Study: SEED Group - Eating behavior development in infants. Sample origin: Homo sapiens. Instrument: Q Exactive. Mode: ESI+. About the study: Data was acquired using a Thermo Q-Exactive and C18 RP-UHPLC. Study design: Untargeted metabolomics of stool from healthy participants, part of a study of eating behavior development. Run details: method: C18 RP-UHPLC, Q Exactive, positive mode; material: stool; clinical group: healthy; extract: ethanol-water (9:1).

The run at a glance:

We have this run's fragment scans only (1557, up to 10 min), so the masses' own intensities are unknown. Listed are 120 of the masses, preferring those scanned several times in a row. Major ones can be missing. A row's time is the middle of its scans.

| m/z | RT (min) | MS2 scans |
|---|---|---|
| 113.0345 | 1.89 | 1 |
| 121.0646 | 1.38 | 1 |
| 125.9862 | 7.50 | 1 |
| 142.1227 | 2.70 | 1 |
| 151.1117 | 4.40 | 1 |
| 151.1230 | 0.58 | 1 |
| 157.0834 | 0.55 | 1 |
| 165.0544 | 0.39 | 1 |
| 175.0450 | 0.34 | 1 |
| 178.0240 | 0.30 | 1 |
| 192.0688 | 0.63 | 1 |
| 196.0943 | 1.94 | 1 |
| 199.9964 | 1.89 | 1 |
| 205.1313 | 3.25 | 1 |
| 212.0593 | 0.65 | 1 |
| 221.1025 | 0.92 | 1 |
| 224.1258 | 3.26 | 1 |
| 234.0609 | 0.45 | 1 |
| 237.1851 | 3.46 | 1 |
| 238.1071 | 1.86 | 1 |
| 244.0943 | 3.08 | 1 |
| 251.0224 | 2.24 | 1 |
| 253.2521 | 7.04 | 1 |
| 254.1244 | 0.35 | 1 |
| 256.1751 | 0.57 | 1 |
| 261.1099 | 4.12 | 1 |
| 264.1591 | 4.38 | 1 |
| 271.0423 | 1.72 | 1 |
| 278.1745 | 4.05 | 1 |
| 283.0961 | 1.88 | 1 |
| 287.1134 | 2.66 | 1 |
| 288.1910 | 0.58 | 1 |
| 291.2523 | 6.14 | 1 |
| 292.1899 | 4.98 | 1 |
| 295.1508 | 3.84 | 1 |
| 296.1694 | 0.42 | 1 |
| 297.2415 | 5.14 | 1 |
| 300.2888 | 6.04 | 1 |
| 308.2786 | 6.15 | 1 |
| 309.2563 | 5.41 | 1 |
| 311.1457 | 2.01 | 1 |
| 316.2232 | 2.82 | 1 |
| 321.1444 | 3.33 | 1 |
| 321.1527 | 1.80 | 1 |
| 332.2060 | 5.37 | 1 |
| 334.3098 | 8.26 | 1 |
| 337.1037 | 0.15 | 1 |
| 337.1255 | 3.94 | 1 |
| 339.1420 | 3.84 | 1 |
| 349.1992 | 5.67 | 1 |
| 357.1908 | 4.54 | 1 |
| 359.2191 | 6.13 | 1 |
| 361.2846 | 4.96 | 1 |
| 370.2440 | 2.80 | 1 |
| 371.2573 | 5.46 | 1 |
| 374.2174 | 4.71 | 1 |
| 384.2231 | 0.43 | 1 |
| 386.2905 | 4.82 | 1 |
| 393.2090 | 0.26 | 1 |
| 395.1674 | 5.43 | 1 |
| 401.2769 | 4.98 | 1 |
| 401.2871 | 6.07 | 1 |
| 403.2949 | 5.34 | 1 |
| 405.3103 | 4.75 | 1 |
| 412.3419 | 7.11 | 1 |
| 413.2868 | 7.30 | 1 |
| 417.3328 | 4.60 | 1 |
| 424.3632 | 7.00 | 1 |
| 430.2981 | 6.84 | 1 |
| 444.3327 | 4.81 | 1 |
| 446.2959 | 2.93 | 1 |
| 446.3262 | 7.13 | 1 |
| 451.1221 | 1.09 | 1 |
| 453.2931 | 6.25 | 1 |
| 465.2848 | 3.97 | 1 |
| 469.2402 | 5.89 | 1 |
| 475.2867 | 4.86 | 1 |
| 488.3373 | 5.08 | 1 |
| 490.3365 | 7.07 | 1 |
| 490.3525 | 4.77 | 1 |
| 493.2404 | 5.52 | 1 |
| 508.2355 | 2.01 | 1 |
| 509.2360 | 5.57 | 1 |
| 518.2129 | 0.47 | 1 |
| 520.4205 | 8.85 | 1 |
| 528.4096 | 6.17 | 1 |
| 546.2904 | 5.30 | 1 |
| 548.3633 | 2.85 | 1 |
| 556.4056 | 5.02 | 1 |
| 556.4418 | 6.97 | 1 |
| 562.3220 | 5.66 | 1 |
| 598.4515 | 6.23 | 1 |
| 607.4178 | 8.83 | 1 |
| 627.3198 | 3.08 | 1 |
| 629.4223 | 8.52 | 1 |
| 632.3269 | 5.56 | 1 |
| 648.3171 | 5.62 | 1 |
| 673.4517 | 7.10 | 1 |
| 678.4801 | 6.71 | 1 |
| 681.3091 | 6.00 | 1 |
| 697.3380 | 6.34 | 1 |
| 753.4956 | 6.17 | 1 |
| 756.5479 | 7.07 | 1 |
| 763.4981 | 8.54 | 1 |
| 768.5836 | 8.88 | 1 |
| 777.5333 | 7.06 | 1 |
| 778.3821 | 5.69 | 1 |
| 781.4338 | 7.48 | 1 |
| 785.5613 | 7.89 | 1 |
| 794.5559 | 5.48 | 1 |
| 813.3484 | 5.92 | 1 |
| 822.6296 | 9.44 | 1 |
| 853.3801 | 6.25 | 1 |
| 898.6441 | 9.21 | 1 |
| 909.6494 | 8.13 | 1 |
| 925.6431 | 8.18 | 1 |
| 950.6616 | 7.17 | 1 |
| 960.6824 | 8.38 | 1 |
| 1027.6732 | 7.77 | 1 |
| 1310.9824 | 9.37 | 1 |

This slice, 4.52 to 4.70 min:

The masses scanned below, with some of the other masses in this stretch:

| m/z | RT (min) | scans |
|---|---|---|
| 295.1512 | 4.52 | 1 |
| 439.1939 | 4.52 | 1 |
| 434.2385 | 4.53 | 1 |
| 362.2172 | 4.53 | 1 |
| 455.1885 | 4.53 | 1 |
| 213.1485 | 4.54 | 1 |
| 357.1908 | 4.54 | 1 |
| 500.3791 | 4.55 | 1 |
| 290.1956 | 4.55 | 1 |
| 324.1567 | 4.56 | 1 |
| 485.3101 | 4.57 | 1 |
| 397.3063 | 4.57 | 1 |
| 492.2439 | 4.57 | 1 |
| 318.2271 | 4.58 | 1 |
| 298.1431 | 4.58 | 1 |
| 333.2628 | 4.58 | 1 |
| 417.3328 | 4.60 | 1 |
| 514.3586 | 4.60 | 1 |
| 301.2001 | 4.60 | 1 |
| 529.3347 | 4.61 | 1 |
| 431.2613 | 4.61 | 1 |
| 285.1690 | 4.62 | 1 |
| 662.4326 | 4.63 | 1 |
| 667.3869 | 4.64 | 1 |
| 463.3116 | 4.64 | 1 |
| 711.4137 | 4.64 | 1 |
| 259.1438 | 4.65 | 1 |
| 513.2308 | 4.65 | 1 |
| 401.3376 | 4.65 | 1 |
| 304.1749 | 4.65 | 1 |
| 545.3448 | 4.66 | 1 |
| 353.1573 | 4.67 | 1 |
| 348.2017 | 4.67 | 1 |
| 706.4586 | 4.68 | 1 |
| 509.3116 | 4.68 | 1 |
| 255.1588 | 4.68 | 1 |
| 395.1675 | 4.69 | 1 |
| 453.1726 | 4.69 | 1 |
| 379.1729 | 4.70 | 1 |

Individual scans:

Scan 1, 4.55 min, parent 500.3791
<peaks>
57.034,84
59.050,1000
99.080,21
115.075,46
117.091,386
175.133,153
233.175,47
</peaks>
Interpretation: [M+NH4]+ of C24H50O9, probably PPG (8), CC(O)COC(C)COC(C)COC(C)COC(C)COC(C)COC(C)COC(C)CO. Estimated probability 0.72. Class: Organooxygen compounds.
Possible structures for C24H50O9 [M+NH4]+ (probability):
  PPG (8), CC(O)COC(C)COC(C)COC(C)COC(C)COC(C)COC(C)COC(C)CO: 0.72
  CC(O)COC(C)COC(C)COC(C)COCC(C)OCC(C)OCC(C)OCC(C)O: 0.06
  other: 0.22
Peak formulas, by exact mass:
  233.175: C12H25O4+
  175.133: C9H19O3+
  117.091: C6H13O2+
  115.075: C6H11O2+
  59.050: C3H7O+
  57.034: C3H5O+

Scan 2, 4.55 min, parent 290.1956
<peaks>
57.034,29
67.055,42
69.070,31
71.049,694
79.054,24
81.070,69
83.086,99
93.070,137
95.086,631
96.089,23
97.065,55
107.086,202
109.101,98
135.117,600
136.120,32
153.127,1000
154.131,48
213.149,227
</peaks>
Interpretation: C14H28NO5+; most likely C14H24O5 as [M+NH4]+. No structure assigned. Estimated probability 0.83.
Peak formulas, by exact mass:
  213.149: C12H21O3+ (loss of C2H7NO2)
  153.127: C10H17O+
  135.117: C10H15+
  109.101: C8H13+
  107.086: C8H11+
  97.065: C6H9O+
  95.086: C7H11+
  93.070: C7H9+
  83.086: C6H11+
  81.070: C6H9+
  71.049: C4H7O+
  67.055: C5H7+

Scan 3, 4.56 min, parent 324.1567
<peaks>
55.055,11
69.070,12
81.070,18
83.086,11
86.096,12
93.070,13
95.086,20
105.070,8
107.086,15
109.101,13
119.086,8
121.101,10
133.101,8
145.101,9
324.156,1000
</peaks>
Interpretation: Tentative composition C15H27KNO4+. Another ion of the same compound would help confirm this. Estimated probability 0.85.
Peak formulas, by exact mass:
  324.156: precursor
  145.101: C11H13+
  121.101: C9H13+
  119.086: C9H11+
  109.101: C8H13+
  107.086: C8H11+
  105.070: C8H9+
  95.086: C7H11+
  93.070: C7H9+
  86.096: C5H12N+
  83.086: C6H11+
  81.070: C6H9+
  69.070: C5H9+
  55.055: C4H7+

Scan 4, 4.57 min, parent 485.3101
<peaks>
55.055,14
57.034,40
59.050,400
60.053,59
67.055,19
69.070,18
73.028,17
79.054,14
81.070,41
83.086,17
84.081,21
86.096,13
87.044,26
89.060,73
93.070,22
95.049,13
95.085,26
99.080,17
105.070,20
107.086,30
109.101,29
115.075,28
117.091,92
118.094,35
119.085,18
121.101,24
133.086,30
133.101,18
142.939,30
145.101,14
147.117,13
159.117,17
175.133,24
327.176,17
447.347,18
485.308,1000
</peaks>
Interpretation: Tentative composition C26H45O8+. The call may need more than this one scan. Estimated probability 0.50.
Peak formulas, by exact mass:
  485.308: precursor
  175.133: C9H19O3+
  159.117: C12H15+
  121.101: C9H13+
  119.085: C9H11+
  117.091: C6H13O2+
  115.075: C6H11O2+
  109.101: C8H13+
  107.086: C8H11+
  105.070: C8H9+
  99.080: C6H11O+
  95.085: C7H11+
  93.070: C7H9+
  89.060: C4H9O2+
  87.044: C4H7O2+
  83.086: C6H11+
  81.070: C6H9+
  73.028: C3H5O2+
  69.070: C5H9+
  67.055: C5H7+
  59.050: C3H7O+
  57.034: C3H5O+

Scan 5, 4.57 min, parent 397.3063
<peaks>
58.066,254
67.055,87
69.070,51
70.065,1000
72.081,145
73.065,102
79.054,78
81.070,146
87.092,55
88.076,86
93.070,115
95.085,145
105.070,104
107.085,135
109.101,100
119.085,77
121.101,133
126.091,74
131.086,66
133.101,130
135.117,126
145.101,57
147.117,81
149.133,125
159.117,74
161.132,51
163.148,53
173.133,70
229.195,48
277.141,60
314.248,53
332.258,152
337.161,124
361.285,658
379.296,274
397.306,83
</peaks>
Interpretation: C22H41N2O4+; most likely C22H40N2O4 as [M+H]+. No structure assigned. Estimated probability 0.74.
Peak formulas, by exact mass:
  397.306: precursor
  379.296: C22H39N2O3+ (loss of H2O)
  361.285: C22H37N2O2+ (loss of 2 H2O)
  332.258: C21H34NO2+
  314.248: C21H32NO+
  173.133: C13H17+
  163.148: C12H19+
  161.132: C12H17+
  159.117: C12H15+
  149.133: C11H17+
  147.117: C11H15+
  145.101: C11H13+
  135.117: C10H15+
  131.086: C10H11+
  126.091: C7H12NO+
  121.101: C9H13+
  119.085: C9H11+
  109.101: C8H13+
  107.085: C8H11+
  105.070: C8H9+
  95.085: C7H11+
  93.070: C7H9+
  88.076: C4H10NO+
  87.092: C4H11N2+
  81.070: C6H9+
  79.054: C6H7+
  73.065: C4H9O+
  72.081: C4H10N+
  70.065: C4H8N+
  69.070: C5H9+
  67.055: C5H7+
  58.066: C3H8N+

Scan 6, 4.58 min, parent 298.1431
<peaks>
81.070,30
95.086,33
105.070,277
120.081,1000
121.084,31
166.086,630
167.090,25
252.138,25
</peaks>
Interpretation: Composition C18H20NO3+; not identified further. Estimated probability 1.00. Class: Carboxylic acids and derivatives. May be an in-source fragment.
Peak formulas, by exact mass:
  166.086: C9H12NO2+
  120.081: C8H10N+
  105.070: C8H9+

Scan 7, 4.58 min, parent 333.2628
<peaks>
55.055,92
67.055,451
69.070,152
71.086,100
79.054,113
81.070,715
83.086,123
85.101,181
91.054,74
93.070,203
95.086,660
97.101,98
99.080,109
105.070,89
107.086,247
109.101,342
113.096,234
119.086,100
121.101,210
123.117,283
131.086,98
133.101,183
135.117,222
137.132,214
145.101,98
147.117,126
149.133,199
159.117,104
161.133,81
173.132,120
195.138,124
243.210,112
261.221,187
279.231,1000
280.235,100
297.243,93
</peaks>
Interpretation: C18H37O5+; most likely C18H36O5 as [M+H]+. No structure assigned. Estimated probability 0.99. Class: Fatty Acyls.
Possible structures for C18H36O5 [M+H]+ (probability):
  CCCCCC(O)C(O)CC(O)CCCCCCCCC(=O)O (in silico): 0.05
  9,10,13-trihydroxystearic acid, CCCCCC(O)CCC(O)C(O)CCCCCCCC(=O)O: 0.04
  9,12,13-trihydroxyoctadecanoic acid, CCCCCC(O)C(O)CCC(O)CCCCCCCC(=O)O (in silico): 0.03
  other: 0.88
Peak formulas, by exact mass:
  297.243: C18H33O3+ (loss of 2 H2O)
  279.231: C18H31O2+ (loss of 3 H2O)
  261.221: C18H29O+
  243.210: C18H27+
  173.132: C13H17+
  161.133: C12H17+
  159.117: C12H15+
  149.133: C11H17+
  147.117: C11H15+
  145.101: C11H13+
  137.132: C10H17+
  135.117: C10H15+
  131.086: C10H11+
  123.117: C9H15+
  121.101: C9H13+
  119.086: C9H11+
  113.096: C7H13O+
  109.101: C8H13+
  107.086: C8H11+
  105.070: C8H9+
  99.080: C6H11O+
  97.101: C7H13+
  95.086: C7H11+
  93.070: C7H9+
  91.054: C7H7+
  85.101: C6H13+
  83.086: C6H11+
  81.070: C6H9+
  79.054: C6H7+
  71.086: C5H11+
  69.070: C5H9+
  67.055: C5H7+
  55.055: C4H7+

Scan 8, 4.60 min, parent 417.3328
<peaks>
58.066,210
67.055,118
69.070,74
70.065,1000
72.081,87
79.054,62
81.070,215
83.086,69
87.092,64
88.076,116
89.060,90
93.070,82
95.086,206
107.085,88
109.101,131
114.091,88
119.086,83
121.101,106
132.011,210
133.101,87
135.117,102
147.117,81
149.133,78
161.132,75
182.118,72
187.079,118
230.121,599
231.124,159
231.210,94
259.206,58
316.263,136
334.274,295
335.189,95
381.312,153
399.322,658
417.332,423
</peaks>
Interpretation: Losses from the precursor: H2O to 399.322, 2 H2O to 381.312. By mass alone: 161.132 C12H17+, 149.133 C11H17+, 147.117 C11H15+, 135.117 C10H15+, 121.101 C9H13+, 119.086 C9H11+, 114.091 C6H12NO+, 109.101 C8H13+, 107.085 C8H11+, 95.086 C7H11+, 93.070 C7H9+, 89.060 C4H9O2+, 88.076 C4H10NO+, 87.092 C4H11N2+, 83.086 C6H11+, 81.070 C6H9+, 79.054 C6H7+, 72.081 C4H10N+, 70.065 C4H8N+, 69.070 C5H9+, 67.055 C5H7+, 58.066 C3H8N+.

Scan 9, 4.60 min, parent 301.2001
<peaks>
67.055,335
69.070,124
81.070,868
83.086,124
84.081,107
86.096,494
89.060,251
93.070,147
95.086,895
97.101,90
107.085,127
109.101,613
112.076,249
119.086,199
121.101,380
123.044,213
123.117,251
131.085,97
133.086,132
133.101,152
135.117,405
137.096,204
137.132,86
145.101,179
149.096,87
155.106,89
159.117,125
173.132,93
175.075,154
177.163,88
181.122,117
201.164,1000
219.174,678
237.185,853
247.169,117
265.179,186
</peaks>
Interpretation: Losses from the precursor: 2 H2O to 265.179, 3 H2O to 247.169, CH2O2 + H2O to 237.185. By mass alone: 173.132 C13H17+, 159.117 C12H15+, 145.101 C11H13+, 137.132 C10H17+, 137.096 C9H13O+, 135.117 C10H15+, 131.085 C10H11+, 123.117 C9H15+, 121.101 C9H13+, 119.086 C9H11+, 112.076 C6H10NO+, 109.101 C8H13+, 107.085 C8H11+, 97.101 C7H13+, 95.086 C7H11+, 93.070 C7H9+, 89.060 C4H9O2+, 86.096 C5H12N+, 84.081 C5H10N+, 83.086 C6H11+, 81.070 C6H9+, 69.070 C5H9+, 67.055 C5H7+.

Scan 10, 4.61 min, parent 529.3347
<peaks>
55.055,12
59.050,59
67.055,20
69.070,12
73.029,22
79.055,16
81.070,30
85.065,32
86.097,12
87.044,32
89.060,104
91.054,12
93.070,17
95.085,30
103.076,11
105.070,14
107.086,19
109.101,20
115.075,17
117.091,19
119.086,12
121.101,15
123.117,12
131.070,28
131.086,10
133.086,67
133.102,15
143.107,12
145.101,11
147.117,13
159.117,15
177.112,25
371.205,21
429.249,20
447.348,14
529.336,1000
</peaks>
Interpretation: By mass alone: 159.117 C12H15+, 147.117 C11H15+, 145.101 C11H13+, 143.107 C8H15O2+, 131.086 C10H11+, 131.070 C6H11O3+, 123.117 C9H15+, 121.101 C9H13+, 119.086 C9H11+, 117.091 C6H13O2+, 115.075 C6H11O2+, 109.101 C8H13+, 107.086 C8H11+, 105.070 C8H9+, 103.076 C5H11O2+, 95.085 C7H11+, 93.070 C7H9+, 91.054 C7H7+, 89.060 C4H9O2+, 87.044 C4H7O2+, 86.097 C5H12N+, 85.065 C5H9O+, 81.070 C6H9+, 79.055 C6H7+, 73.029 C3H5O2+, 69.070 C5H9+, 67.055 C5H7+, 59.050 C3H7O+, 55.055 C4H7+.

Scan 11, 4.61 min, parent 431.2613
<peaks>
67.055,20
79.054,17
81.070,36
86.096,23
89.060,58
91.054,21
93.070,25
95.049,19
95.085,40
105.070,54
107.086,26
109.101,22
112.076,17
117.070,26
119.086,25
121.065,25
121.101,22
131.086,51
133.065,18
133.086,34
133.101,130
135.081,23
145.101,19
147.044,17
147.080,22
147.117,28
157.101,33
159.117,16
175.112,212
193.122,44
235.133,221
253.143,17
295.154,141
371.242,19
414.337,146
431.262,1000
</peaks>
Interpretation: By mass alone: 159.117 C12H15+, 157.101 C12H13+, 147.117 C11H15+, 145.101 C11H13+, 135.081 C9H11O+, 131.086 C10H11+, 121.101 C9H13+, 121.065 C8H9O+, 119.086 C9H11+, 117.070 C9H9+, 112.076 C6H10NO+, 109.101 C8H13+, 107.086 C8H11+, 105.070 C8H9+, 95.085 C7H11+, 95.049 C6H7O+, 93.070 C7H9+, 91.054 C7H7+, 89.060 C4H9O2+, 86.096 C5H12N+, 81.070 C6H9+, 79.054 C6H7+, 67.055 C5H7+.

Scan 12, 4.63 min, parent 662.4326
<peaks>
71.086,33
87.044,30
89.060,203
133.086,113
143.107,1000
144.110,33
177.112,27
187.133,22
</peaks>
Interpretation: [M+NH4]+ of C30H60O14, probably CCCCCC(=O)OCCOCCOCCOCCOCCOCCOCCOCCOCCOCCOCCOCCO. Estimated probability 0.74.
Possible structures for C30H60O14 [M+NH4]+ (probability):
  CCCCCC(=O)OCCOCCOCCOCCOCCOCCOCCOCCOCCOCCOCCOCCO: 0.74
  other: 0.26
Peak formulas, by exact mass:
  143.107: C8H15O2+ (*CCOC(=O)CCCCC)
  89.060: C4H9O2+ (*CCOCCO)

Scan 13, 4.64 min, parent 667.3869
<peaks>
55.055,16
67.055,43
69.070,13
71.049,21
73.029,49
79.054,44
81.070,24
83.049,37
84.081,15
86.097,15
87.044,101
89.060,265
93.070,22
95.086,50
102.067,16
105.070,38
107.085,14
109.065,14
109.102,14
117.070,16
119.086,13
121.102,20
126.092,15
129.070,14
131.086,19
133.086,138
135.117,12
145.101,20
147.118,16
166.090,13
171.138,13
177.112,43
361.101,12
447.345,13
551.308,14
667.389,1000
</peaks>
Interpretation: Comes out with scan 12, and the two masses fit one molecule, C30H60O14, as [M+NH4]+ there and [M+Na]+ here. [M+Na]+ of C30H60O14; best candidate, uncertain: CCCCCC(=O)OCCOCCOCCOCCOCCOCCOCCOCCOCCOCCOCCOCCO. Another ion of the same compound would help confirm this. Estimated probability 0.55.
Peak formulas, by exact mass:
  667.389: precursor
  447.345: C28H47O4+
  177.112: C8H17O4+
  171.138: C10H19O2+
  147.118: C11H15+
  145.101: C11H13+
  135.117: C10H15+
  131.086: C10H11+
  129.070: C10H9+
  121.102: C9H13+
  119.086: C9H11+
  117.070: C9H9+
  109.102: C8H13+
  109.065: C7H9O+
  107.085: C8H11+
  105.070: C8H9+
  95.086: C7H11+
  93.070: C7H9+
  89.060: C4H9O2+
  87.044: C4H7O2+
  83.049: C5H7O+
  81.070: C6H9+
  79.054: C6H7+
  73.029: C3H5O2+
  71.049: C4H7O+
  69.070: C5H9+
  67.055: C5H7+
  55.055: C4H7+

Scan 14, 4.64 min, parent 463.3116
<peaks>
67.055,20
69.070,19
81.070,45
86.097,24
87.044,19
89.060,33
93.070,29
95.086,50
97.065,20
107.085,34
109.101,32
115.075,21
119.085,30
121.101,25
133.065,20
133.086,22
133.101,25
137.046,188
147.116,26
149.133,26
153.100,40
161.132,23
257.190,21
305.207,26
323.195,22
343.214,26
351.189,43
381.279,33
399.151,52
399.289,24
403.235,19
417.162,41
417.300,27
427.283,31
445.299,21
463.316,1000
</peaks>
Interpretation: By mass alone: 161.132 C12H17+, 149.133 C11H17+, 147.116 C11H15+, 137.046 C5H5N4O+, 121.101 C9H13+, 119.085 C9H11+, 115.075 C6H11O2+, 109.101 C8H13+, 107.085 C8H11+, 97.065 C6H9O+, 95.086 C7H11+, 93.070 C7H9+, 89.060 C4H9O2+, 87.044 C4H7O2+, 86.097 C5H12N+, 81.070 C6H9+, 69.070 C5H9+, 67.055 C5H7+.

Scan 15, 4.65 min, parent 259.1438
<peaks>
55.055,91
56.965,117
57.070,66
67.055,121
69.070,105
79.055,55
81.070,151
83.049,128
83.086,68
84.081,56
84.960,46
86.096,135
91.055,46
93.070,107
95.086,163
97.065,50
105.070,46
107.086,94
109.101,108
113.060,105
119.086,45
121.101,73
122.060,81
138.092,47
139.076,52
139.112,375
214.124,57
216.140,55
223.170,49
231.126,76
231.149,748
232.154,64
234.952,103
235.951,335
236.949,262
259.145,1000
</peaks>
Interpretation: Composition C15H19N2O2+; not identified further. This scan alone may not settle the call. Estimated probability 0.96.
Peak formulas, by exact mass:
  259.145: precursor
  231.149: C14H19N2O+ (loss of CO)
  231.126: C14H17NO2+•
  139.112: C9H15O+
  139.076: C8H11O2+
  138.092: C8H12NO+
  122.060: C7H8NO+
  121.101: C9H13+
  119.086: C9H11+
  113.060: C6H9O2+
  109.101: C8H13+
  107.086: C8H11+
  105.070: C8H9+
  97.065: C6H9O+
  95.086: C7H11+
  93.070: C7H9+
  91.055: C7H7+
  86.096: C5H12N+
  84.081: C5H10N+
  83.086: C6H11+
  83.049: C5H7O+
  81.070: C6H9+
  79.055: C6H7+
  69.070: C5H9+
  67.055: C5H7+
  57.070: C4H9+
  55.055: C4H7+

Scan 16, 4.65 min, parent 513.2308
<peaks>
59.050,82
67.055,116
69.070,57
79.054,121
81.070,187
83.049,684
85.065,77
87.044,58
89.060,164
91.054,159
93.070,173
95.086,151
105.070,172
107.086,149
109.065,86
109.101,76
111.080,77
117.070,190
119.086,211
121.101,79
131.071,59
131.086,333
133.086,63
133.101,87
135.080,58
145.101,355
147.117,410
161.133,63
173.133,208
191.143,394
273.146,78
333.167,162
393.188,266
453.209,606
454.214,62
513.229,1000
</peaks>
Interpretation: C23H38NaO11+; most likely C23H38O11 as [M+Na]+. No structure assigned. Another ion of the same compound would help confirm this. Estimated probability 0.77.
Peak formulas, by exact mass:
  513.229: precursor
  453.209: C21H34NaO9+ (loss of C2H4O2)
  393.188: C19H30NaO7+
  333.167: C17H26NaO5+
  273.146: C15H22NaO3+
  191.143: C13H19O+
  173.133: C13H17+
  161.133: C12H17+
  147.117: C11H15+
  145.101: C11H13+
  135.080: C9H11O+
  131.086: C10H11+
  131.071: C6H11O3+
  121.101: C9H13+
  119.086: C9H11+
  117.070: C9H9+
  111.080: C7H11O+
  109.101: C8H13+
  109.065: C7H9O+
  107.086: C8H11+
  105.070: C8H9+
  95.086: C7H11+
  93.070: C7H9+
  91.054: C7H7+
  89.060: C4H9O2+
  87.044: C4H7O2+
  85.065: C5H9O+
  83.049: C5H7O+
  81.070: C6H9+
  79.054: C6H7+
  69.070: C5H9+
  67.055: C5H7+
  59.050: C3H7O+

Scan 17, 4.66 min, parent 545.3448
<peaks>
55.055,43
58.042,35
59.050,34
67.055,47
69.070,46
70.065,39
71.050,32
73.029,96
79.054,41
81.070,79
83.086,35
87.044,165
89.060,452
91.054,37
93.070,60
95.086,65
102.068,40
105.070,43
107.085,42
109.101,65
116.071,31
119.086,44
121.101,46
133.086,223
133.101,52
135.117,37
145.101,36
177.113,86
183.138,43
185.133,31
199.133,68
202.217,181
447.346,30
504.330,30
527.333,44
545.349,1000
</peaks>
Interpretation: Tentative formulas, best first: C27H49N2O9+, score 0.13. By mass alone: 145.101 C11H13+, 135.117 C10H15+, 121.101 C9H13+, 119.086 C9H11+, 116.071 C5H10NO2+, 109.101 C8H13+, 107.085 C8H11+, 105.070 C8H9+, 95.086 C7H11+, 93.070 C7H9+, 91.054 C7H7+, 89.060 C4H9O2+, 87.044 C4H7O2+, 83.086 C6H11+, 81.070 C6H9+, 79.054 C6H7+, 73.029 C3H5O2+, 71.050 C4H7O+, 70.065 C4H8N+, 69.070 C5H9+, 67.055 C5H7+, 59.050 C3H7O+, 55.055 C4H7+.

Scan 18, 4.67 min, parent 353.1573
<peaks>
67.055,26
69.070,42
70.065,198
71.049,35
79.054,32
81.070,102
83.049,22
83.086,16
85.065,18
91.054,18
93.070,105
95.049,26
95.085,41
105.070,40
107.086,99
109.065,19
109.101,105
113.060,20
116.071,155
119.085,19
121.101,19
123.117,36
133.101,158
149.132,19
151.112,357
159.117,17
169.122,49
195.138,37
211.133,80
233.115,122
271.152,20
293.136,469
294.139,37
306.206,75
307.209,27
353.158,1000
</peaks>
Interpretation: Losses from the precursor: C2H4O2 to 293.136. By mass alone: 169.122 C10H17O2+, 151.112 C10H15O+, 123.117 C9H15+, 116.071 C5H10NO2+, 109.101 C8H13+, 107.086 C8H11+, 105.070 C8H9+, 95.085 C7H11+, 95.049 C6H7O+, 93.070 C7H9+, 81.070 C6H9+, 79.054 C6H7+, 71.049 C4H7O+, 70.065 C4H8N+, 69.070 C5H9+, 67.055 C5H7+.

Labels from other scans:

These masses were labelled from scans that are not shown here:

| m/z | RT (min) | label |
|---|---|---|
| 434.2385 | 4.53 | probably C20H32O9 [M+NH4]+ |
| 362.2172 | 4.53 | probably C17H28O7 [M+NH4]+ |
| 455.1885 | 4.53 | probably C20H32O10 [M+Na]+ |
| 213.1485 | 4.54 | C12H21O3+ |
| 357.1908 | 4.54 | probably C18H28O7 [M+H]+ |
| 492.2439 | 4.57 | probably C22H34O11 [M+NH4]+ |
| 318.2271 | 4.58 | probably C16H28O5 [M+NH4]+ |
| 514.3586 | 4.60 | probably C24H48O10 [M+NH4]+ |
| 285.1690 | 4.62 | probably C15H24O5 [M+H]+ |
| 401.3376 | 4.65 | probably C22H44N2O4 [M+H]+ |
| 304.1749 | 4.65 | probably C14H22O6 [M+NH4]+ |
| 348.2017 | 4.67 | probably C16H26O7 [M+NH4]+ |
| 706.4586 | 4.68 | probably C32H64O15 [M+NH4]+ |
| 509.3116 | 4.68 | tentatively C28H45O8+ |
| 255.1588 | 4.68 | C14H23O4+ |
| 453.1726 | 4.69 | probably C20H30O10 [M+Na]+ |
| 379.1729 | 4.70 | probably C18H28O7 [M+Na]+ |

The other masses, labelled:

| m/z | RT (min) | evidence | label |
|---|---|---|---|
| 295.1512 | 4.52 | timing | probably [M+Na]+ of the molecule that gives 290.1956 (C14H24O5) |
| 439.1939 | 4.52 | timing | probably [M+Na]+ of the molecule that gives 434.2385 (C20H32O9) |
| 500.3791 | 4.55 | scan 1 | likely PPG (8), C24H50O9 [M+NH4]+, usually a lab contaminant |
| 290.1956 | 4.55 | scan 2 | probably C14H24O5 [M+NH4]+ |
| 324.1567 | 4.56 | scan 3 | tentatively C15H27KNO4+ |
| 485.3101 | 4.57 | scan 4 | tentatively C26H45O8+ |
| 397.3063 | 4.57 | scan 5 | probably C22H40N2O4 [M+H]+ |
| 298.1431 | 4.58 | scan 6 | C18H20NO3+ |
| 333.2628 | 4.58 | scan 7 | probably C18H36O5 [M+H]+ |
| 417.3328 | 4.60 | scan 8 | unlabelled |
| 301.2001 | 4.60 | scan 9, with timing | probably [M+H]+ of the molecule that gives 318.2271 (C16H28O5) |
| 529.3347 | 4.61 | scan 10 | unlabelled |
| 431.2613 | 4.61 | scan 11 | unlabelled |
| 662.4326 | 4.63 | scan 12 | likely CCCCCC(=O)OCCOCCOCCOCCOCCOCCOCCOCCOCCOCCOCCOCCO, C30H60O14 [M+NH4]+, usually a lab contaminant |
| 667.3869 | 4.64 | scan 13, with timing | probably [M+Na]+ of the molecule that gives 662.4326 (C30H60O14), usually a lab contaminant |
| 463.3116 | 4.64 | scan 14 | unlabelled |
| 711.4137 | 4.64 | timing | probably [M+Na]+ of the molecule that gives 706.4586 (C32H64O15) |
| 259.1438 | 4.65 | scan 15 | probably C15H19N2O2+ |
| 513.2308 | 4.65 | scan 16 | probably C23H38O11 [M+Na]+ |
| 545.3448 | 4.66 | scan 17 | unlabelled |
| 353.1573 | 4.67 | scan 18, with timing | probably [M+Na]+ of the molecule that gives 348.2017 (C16H26O7) |
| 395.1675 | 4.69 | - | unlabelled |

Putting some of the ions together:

- At 4.53 min, 2 masses probably come from one molecule, C20H32O9: 434.2385 [M+NH4]+ and 439.1939 [M+Na]+.
- At 4.55 min, 2 masses probably come from one molecule, C14H24O5: 290.1956 [M+NH4]+ and 295.1512 [M+Na]+.
- At 4.58 min, 2 masses probably come from one molecule, C16H28O5: 318.2271 [M+NH4]+ and 301.2001 [M+H]+.
- At 4.63 min, 2 masses probably come from one molecule, likely CCCCCC(=O)OCCOCCOCCOCCOCCOCCOCCOCCOCCOCCOCCOCCO (C30H60O14), usually a lab contaminant: 662.4326 [M+NH4]+ and 667.3869 [M+Na]+.
- At 4.67 min, 2 masses probably come from one molecule, C16H26O7: 348.2017 [M+NH4]+ and 353.1573 [M+Na]+.
- At 4.68 min, 2 masses probably come from one molecule, C32H64O15: 706.4586 [M+NH4]+ and 711.4137 [M+Na]+.